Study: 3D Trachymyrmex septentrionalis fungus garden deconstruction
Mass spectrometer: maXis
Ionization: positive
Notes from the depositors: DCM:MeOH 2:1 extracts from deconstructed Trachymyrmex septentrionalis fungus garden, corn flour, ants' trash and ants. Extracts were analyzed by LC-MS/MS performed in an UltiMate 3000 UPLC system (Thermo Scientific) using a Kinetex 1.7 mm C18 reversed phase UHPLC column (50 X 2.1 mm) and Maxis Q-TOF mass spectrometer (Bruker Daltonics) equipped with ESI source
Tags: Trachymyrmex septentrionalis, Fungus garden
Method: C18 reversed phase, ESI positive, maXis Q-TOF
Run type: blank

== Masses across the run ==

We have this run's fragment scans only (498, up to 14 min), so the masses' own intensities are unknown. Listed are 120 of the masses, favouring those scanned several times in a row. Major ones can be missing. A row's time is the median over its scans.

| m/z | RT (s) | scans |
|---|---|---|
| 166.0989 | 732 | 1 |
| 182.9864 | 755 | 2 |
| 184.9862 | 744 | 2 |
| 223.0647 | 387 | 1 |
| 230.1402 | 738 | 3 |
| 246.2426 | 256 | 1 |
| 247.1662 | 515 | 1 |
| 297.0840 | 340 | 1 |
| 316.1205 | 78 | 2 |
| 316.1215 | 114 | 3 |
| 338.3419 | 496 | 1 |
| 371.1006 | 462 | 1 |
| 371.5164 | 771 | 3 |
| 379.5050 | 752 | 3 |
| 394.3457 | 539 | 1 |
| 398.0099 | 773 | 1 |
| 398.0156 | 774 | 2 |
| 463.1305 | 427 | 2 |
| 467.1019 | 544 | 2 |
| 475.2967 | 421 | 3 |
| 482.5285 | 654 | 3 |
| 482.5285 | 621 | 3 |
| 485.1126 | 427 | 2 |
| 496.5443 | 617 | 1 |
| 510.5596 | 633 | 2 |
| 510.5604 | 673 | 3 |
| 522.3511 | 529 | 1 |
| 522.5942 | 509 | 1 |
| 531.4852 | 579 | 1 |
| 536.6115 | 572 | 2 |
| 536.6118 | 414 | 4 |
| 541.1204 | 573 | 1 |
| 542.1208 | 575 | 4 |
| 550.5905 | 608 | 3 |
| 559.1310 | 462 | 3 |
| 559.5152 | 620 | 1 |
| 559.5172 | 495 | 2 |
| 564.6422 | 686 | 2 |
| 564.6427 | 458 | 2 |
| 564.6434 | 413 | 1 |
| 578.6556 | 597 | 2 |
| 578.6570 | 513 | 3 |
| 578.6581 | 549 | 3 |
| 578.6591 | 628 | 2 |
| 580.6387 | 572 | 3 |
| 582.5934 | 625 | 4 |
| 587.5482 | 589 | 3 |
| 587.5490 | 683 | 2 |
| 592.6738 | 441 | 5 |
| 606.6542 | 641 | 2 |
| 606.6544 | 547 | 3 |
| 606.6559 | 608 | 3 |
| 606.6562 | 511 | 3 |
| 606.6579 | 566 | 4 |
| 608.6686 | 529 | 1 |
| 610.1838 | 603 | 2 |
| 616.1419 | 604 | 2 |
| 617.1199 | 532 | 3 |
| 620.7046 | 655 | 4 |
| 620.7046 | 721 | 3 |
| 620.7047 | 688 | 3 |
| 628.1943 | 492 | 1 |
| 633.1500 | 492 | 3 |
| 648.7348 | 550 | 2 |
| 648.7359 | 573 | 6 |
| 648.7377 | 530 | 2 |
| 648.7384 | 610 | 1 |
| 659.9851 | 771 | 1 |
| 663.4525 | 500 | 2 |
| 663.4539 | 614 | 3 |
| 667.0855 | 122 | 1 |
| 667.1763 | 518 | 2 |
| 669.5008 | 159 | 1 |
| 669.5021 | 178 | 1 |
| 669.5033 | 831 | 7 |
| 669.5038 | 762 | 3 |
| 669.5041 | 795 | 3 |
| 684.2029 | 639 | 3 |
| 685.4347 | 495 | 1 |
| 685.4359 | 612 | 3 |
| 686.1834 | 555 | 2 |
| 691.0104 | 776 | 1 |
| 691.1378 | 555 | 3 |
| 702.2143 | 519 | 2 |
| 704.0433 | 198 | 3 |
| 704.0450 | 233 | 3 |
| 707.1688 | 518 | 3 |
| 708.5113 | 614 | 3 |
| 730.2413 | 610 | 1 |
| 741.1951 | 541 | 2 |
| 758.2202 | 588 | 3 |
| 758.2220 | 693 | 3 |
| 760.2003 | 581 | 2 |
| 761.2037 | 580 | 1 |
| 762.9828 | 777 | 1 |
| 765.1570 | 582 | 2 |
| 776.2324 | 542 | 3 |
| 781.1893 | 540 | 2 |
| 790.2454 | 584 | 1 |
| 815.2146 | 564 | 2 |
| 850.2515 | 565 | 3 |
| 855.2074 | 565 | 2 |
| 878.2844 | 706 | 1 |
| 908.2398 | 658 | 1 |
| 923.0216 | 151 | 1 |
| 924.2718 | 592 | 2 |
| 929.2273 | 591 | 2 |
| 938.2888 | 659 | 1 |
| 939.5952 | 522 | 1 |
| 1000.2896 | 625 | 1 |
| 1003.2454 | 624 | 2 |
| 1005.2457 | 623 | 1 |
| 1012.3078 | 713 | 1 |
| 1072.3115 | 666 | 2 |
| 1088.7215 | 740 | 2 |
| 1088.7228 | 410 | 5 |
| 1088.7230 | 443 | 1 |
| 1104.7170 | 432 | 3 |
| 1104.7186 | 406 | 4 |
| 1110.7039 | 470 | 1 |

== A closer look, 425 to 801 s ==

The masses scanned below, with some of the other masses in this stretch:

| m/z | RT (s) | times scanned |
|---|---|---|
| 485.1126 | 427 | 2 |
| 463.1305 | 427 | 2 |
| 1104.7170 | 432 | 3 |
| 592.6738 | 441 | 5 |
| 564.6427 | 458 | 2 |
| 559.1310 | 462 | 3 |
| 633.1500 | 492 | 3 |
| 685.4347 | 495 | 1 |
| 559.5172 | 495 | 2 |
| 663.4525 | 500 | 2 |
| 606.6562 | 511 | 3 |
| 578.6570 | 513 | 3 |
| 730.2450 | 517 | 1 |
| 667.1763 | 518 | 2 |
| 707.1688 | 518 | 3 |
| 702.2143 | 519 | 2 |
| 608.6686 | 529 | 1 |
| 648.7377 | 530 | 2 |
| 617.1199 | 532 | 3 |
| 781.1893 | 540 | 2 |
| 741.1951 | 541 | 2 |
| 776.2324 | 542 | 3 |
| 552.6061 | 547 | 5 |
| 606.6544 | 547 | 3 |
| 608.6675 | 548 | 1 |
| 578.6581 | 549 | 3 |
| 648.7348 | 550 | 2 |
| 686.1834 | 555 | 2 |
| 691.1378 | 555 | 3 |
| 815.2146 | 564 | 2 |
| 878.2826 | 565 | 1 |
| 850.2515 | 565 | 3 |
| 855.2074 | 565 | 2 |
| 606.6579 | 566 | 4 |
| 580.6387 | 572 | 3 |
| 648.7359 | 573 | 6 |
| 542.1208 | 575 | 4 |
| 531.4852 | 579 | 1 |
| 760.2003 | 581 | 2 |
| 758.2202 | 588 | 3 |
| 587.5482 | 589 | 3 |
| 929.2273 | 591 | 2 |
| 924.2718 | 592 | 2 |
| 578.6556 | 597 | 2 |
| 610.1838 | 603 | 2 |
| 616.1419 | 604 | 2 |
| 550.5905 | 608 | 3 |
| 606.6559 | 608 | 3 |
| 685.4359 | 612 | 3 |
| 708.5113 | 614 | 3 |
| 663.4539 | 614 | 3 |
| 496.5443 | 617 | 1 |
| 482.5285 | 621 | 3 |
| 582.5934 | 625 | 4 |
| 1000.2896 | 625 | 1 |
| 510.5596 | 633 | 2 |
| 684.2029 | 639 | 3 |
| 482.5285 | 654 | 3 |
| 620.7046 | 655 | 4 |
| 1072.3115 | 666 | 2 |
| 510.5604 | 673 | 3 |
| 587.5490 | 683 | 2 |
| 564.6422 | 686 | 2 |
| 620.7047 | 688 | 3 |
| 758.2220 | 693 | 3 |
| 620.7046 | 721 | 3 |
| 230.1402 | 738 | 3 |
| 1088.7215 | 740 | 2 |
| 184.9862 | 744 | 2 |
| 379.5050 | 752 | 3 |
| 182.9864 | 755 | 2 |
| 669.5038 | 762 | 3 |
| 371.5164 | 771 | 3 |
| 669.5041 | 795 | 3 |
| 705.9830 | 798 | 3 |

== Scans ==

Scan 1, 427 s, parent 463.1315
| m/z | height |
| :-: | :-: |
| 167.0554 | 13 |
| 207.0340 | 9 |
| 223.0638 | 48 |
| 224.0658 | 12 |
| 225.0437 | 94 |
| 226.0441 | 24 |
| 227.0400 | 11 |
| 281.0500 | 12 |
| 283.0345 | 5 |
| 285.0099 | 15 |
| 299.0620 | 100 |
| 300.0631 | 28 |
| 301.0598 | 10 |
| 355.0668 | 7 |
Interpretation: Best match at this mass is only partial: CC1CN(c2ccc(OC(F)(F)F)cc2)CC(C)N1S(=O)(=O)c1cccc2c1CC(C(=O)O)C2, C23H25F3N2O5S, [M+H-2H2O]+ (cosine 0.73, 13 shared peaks).

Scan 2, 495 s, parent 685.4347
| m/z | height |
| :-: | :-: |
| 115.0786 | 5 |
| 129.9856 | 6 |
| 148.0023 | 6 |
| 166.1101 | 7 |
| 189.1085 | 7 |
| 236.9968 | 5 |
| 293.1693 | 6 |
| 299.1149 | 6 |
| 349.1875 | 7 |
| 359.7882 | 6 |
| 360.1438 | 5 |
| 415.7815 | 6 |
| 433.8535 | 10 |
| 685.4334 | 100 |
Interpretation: Composition C42H63NaO4P+; not identified further. Another ion of the same compound would help confirm this.

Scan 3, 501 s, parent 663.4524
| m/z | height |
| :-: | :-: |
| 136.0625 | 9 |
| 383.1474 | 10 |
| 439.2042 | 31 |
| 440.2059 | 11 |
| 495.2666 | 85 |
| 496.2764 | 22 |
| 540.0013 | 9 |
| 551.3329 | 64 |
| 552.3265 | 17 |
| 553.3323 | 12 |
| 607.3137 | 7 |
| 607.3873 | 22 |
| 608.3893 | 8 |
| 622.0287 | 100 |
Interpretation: Composition C42H64O4P+; not identified further. Class: Organic phosphoric acids and derivatives.
Assigned peaks:
  551.3329: C34H48O4P+ (C8H16 lost)
  496.2764: C30H41O4P+•
  495.2666: C30H40O4P+ (C12H24 lost)
  439.2042: C26H32O4P+

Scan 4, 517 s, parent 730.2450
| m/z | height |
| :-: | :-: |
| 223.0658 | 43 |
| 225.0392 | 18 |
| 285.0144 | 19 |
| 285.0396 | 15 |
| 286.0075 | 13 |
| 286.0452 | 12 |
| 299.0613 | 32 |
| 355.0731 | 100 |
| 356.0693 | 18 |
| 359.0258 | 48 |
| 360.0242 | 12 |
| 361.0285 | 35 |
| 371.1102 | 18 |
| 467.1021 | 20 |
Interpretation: Reads as siloxane background ion.

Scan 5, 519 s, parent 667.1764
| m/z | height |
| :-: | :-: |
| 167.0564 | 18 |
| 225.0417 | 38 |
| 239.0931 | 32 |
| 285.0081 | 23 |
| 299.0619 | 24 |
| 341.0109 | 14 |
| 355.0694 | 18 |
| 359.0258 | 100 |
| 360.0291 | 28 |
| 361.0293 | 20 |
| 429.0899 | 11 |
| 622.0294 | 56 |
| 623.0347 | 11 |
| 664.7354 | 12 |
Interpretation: Reads as siloxane background ion. A better scan would help confirm this.

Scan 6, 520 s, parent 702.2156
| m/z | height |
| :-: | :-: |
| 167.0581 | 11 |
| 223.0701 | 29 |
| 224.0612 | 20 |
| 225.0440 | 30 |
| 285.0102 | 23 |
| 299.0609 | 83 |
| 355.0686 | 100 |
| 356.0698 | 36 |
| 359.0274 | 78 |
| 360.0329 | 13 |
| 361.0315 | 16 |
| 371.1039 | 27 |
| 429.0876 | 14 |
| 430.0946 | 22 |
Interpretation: Reads as siloxane background ion.

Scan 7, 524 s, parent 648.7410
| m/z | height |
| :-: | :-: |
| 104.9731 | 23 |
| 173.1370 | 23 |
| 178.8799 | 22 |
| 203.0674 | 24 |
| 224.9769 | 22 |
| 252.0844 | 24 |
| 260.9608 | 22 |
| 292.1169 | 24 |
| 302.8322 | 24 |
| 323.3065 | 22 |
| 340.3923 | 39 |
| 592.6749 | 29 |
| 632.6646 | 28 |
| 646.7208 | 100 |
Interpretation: Best ion formula, uncertain: C45H94N+. A better scan would help confirm this.

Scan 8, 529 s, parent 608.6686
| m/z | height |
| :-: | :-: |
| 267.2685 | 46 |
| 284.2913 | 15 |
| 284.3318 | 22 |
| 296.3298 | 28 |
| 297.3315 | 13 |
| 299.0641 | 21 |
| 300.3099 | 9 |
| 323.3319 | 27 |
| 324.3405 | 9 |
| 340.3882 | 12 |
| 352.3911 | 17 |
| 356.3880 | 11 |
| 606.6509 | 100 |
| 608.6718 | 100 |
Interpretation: Best ion formula, uncertain: C41H86NO+.

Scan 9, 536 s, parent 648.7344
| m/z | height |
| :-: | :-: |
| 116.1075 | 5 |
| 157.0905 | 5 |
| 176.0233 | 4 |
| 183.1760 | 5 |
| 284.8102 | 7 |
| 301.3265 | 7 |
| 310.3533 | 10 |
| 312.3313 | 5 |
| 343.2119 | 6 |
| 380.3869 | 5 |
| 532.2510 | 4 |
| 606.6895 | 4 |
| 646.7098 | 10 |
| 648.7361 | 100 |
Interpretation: Best ion formula, uncertain: C45H94N+. A better scan would help confirm this.

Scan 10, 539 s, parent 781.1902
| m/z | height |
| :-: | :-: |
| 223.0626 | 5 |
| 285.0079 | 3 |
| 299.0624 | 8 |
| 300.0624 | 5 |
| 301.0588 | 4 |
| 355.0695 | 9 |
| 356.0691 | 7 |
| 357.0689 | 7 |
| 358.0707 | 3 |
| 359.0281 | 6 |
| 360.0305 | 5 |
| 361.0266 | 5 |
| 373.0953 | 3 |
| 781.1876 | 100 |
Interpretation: Reads as siloxane background ion.

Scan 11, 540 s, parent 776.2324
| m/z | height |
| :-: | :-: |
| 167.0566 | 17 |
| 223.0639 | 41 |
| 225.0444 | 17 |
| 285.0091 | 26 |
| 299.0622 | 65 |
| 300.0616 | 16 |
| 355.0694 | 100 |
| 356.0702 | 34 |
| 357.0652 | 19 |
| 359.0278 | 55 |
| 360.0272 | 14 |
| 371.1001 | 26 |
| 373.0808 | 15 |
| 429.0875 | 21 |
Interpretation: Reads as siloxane background ion.

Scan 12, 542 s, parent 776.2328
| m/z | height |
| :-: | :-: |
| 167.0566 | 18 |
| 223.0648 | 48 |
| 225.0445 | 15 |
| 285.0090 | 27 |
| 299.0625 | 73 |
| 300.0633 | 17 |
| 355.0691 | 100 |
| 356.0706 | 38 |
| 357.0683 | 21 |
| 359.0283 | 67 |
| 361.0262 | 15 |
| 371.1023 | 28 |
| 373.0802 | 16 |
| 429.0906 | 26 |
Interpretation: Reads as siloxane background ion.

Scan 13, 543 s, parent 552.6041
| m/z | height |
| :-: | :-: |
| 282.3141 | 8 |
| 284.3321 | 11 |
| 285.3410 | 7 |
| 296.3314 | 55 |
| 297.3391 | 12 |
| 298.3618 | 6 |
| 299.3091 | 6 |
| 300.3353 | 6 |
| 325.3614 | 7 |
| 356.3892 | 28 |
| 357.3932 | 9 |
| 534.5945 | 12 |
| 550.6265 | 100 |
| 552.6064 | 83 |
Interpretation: Best ion formula, uncertain: C37H78NO+.

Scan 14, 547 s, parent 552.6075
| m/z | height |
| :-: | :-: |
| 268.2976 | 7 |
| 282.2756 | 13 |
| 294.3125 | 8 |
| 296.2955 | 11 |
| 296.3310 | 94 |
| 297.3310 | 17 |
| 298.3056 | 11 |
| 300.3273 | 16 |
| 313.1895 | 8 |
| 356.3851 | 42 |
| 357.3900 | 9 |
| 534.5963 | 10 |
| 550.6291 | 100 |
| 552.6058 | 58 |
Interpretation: Best ion formula, uncertain: C37H78NO+.

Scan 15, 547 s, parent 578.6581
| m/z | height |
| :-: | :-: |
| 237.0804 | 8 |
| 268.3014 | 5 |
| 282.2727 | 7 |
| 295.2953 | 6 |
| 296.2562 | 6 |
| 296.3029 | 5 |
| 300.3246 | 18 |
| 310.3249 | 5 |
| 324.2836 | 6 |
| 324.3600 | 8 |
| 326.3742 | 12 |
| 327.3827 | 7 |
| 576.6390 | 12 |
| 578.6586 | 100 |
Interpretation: Best ion formula, uncertain: C40H84N+.

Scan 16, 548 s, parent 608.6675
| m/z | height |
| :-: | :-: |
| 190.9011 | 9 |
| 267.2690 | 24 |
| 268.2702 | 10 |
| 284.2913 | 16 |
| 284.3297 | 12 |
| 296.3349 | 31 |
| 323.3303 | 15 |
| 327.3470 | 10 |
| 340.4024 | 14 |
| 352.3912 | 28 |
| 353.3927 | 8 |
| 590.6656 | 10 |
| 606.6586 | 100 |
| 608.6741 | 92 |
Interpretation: Best ion formula, uncertain: C41H86NO+.

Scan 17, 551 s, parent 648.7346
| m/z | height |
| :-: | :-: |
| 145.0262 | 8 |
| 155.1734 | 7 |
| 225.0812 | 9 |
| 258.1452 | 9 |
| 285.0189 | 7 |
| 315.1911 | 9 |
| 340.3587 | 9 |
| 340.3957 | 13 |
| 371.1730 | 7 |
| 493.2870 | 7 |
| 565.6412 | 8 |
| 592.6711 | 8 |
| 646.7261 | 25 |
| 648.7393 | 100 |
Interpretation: Best ion formula, uncertain: C45H94N+. A better scan would help confirm this.

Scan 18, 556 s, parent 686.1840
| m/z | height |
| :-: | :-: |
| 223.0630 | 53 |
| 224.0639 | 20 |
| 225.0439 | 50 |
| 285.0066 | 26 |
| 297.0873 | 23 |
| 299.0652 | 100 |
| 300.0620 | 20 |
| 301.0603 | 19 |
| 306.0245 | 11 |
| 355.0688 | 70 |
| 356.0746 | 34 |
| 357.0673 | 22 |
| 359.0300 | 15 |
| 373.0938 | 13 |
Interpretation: Reads as siloxane background ion.

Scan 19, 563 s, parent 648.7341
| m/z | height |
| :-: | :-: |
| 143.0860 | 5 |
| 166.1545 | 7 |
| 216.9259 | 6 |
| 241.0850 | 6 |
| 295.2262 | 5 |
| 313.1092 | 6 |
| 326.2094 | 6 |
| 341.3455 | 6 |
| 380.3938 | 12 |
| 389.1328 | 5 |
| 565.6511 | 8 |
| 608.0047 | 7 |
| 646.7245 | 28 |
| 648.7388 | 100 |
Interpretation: Best ion formula, uncertain: C45H94N+. A better scan would help confirm this.

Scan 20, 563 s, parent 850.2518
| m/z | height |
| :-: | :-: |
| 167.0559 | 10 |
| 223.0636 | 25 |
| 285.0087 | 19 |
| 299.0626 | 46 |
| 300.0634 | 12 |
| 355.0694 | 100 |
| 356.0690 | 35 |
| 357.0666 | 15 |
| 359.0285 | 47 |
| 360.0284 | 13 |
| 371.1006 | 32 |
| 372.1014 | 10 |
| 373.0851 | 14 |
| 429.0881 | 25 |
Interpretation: Reads as siloxane background ion.

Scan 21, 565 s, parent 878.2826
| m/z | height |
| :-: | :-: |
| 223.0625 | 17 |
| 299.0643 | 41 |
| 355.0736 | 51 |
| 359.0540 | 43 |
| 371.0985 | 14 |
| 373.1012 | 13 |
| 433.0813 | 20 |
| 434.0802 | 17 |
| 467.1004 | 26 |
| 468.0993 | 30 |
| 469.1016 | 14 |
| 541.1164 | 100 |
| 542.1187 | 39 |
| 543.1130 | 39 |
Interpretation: Reads as siloxane background ion. A better scan would help confirm this.

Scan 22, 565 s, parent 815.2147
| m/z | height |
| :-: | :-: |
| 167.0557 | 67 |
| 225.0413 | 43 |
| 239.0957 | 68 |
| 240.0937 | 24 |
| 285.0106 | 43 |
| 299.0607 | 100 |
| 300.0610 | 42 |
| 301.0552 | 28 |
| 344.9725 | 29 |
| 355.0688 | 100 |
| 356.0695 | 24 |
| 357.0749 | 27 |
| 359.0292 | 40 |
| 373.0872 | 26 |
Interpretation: Reads as siloxane background ion.

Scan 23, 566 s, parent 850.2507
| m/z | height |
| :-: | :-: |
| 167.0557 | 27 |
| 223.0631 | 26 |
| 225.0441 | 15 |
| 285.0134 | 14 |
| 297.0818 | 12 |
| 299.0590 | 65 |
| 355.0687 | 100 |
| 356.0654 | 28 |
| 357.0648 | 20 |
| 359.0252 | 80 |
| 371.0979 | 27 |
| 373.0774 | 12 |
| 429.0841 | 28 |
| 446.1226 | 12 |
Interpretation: Reads as siloxane background ion.

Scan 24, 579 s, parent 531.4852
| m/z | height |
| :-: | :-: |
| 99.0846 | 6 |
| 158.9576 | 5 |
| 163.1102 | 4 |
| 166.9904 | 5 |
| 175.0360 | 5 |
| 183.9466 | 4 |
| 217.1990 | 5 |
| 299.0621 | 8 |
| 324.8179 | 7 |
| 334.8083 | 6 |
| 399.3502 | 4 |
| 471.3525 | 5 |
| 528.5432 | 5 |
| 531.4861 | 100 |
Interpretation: Composition C32H64N2NaO2+; not identified further. Another ion of the same compound would help confirm this.

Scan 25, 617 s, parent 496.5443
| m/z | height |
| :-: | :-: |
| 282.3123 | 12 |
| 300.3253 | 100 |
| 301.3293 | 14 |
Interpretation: Composition C33H70NO+; not identified further. A better scan would help confirm this.
Assigned peaks:
  300.3253: C19H42NO+ (C14H28 lost)

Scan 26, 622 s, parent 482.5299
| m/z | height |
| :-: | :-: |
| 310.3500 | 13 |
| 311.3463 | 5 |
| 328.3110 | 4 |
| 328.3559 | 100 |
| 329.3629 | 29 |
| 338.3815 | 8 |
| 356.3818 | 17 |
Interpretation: Best ion formula, uncertain: C32H68NO+. A better scan would help confirm this.

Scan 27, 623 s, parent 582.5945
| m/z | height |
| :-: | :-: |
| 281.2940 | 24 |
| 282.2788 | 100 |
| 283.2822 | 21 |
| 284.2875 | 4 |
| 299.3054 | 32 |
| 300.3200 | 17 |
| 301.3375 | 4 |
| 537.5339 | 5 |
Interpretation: [M+NH4]+ of C36H72N2O2; a weak lead is N-[2-(hexadecanoylamino)ethyl]octadecanamide, CCCCCCCCCCCCCCCCCC(=O)NCCNC(=O)CCCCCCCCCCCCCCC or something close to it. A better scan would help confirm this.
Assigned peaks:
  537.5339: C34H69N2O2+ (C2H7N lost)
  299.3054: C18H39N2O+
  282.2788: C18H36NO+

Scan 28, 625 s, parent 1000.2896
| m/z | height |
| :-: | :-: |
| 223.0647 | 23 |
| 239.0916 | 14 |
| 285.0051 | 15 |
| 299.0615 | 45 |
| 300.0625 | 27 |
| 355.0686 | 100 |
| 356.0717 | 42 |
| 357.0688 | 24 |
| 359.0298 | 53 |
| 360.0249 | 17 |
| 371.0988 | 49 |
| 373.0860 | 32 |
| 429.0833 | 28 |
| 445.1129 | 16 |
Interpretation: Reads as siloxane background ion.

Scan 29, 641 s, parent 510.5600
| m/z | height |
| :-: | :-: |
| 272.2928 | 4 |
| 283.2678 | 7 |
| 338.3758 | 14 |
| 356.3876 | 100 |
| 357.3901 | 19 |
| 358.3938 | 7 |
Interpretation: Candidate ion formulas, none certain: C34H72NO+ 0.19.

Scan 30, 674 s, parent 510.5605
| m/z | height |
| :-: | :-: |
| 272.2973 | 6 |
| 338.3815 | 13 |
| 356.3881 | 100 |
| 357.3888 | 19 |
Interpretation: Best ion formula, uncertain: C34H72NO+.
Assigned peaks:
  356.3881: C23H50NO+ (C11H22 lost)
  338.3815: C23H48N+ (C11H24O lost)
  272.2973: C17H38NO+

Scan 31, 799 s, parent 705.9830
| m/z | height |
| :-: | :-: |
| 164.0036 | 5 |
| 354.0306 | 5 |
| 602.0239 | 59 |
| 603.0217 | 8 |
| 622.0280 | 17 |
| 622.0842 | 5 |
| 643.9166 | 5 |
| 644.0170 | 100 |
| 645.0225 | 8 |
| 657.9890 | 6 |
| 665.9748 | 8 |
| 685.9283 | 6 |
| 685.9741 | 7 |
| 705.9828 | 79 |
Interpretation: Unknown.

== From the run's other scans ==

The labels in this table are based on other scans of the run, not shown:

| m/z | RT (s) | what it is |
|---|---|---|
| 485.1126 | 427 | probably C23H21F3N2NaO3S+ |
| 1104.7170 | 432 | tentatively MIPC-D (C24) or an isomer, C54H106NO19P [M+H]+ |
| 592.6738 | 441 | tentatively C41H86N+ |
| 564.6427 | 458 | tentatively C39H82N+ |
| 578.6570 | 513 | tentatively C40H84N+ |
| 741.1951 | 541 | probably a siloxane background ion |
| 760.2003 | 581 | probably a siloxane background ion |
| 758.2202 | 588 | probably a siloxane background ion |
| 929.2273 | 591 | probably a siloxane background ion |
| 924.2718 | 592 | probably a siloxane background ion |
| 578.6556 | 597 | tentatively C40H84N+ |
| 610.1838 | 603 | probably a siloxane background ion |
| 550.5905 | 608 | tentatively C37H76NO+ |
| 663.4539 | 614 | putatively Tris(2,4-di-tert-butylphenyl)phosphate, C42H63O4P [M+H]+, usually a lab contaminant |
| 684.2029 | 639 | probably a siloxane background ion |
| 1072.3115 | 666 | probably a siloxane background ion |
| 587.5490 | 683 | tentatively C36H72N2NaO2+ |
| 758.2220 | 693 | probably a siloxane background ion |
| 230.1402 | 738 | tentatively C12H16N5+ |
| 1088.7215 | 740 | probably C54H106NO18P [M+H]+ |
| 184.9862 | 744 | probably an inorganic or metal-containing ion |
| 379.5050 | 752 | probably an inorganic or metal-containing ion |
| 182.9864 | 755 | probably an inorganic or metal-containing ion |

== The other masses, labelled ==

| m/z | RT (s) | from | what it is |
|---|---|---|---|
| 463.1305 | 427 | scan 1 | unlabelled |
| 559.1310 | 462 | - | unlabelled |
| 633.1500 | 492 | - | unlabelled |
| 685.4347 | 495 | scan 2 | probably C42H63NaO4P+ |
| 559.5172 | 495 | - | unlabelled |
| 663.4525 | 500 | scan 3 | C42H64O4P+ |
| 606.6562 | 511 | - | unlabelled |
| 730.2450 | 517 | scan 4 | probably a siloxane background ion |
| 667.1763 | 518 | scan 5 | probably a siloxane background ion |
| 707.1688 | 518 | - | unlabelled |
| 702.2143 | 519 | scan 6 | probably a siloxane background ion |
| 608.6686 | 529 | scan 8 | tentatively C41H86NO+ |
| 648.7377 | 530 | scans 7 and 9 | tentatively C45H94N+ |
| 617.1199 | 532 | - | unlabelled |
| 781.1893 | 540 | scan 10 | probably a siloxane background ion |
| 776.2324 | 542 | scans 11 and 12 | probably a siloxane background ion |
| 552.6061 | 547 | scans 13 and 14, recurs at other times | tentatively C37H78NO+ (perhaps background, or a peak's tail) |
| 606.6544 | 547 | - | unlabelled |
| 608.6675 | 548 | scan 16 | tentatively C41H86NO+ |
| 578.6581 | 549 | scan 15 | tentatively C40H84N+ |
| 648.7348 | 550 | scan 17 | tentatively C45H94N+ |
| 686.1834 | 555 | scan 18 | probably a siloxane background ion |
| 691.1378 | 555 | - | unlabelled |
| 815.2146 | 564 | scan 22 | probably a siloxane background ion |
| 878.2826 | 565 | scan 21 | probably a siloxane background ion |
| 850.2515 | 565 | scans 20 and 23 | probably a siloxane background ion |
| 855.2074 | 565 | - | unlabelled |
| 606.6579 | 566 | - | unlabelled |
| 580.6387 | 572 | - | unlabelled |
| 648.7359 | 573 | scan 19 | tentatively C45H94N+ |
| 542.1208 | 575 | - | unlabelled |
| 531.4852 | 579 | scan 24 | probably C32H64N2NaO2+ |
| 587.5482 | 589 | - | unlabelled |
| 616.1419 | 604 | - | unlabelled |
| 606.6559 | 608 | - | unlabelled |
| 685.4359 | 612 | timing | probably [M+Na]+ of the molecule that gives 663.4539 (putatively Tris(2,4-di-tert-butylphenyl)phosphate), usually a lab contaminant |
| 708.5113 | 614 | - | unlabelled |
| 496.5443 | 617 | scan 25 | probably C33H70NO+ |
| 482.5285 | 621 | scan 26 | tentatively C32H68NO+ |
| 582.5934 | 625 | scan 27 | tentatively N-[2-(hexadecanoylamino)ethyl]octadecanamide or an isomer, C36H72N2O2 [M+NH4]+, usually a lab contaminant |
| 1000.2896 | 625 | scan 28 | probably a siloxane background ion |
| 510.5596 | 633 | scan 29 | unlabelled |
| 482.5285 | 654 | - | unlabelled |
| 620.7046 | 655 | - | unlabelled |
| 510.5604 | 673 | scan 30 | tentatively C34H72NO+ |
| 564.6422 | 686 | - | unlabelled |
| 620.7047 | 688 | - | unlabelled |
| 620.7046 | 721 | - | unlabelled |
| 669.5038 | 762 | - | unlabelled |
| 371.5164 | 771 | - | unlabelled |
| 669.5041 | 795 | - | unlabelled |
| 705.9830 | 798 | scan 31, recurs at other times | unlabelled (perhaps background, or a peak's tail) |

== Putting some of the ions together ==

- At 614 s, 2 masses probably come from one molecule, putatively Tris(2,4-di-tert-butylphenyl)phosphate (C42H63O4P), usually a lab contaminant: 663.4539 [M+H]+ and 685.4359 [M+Na]+.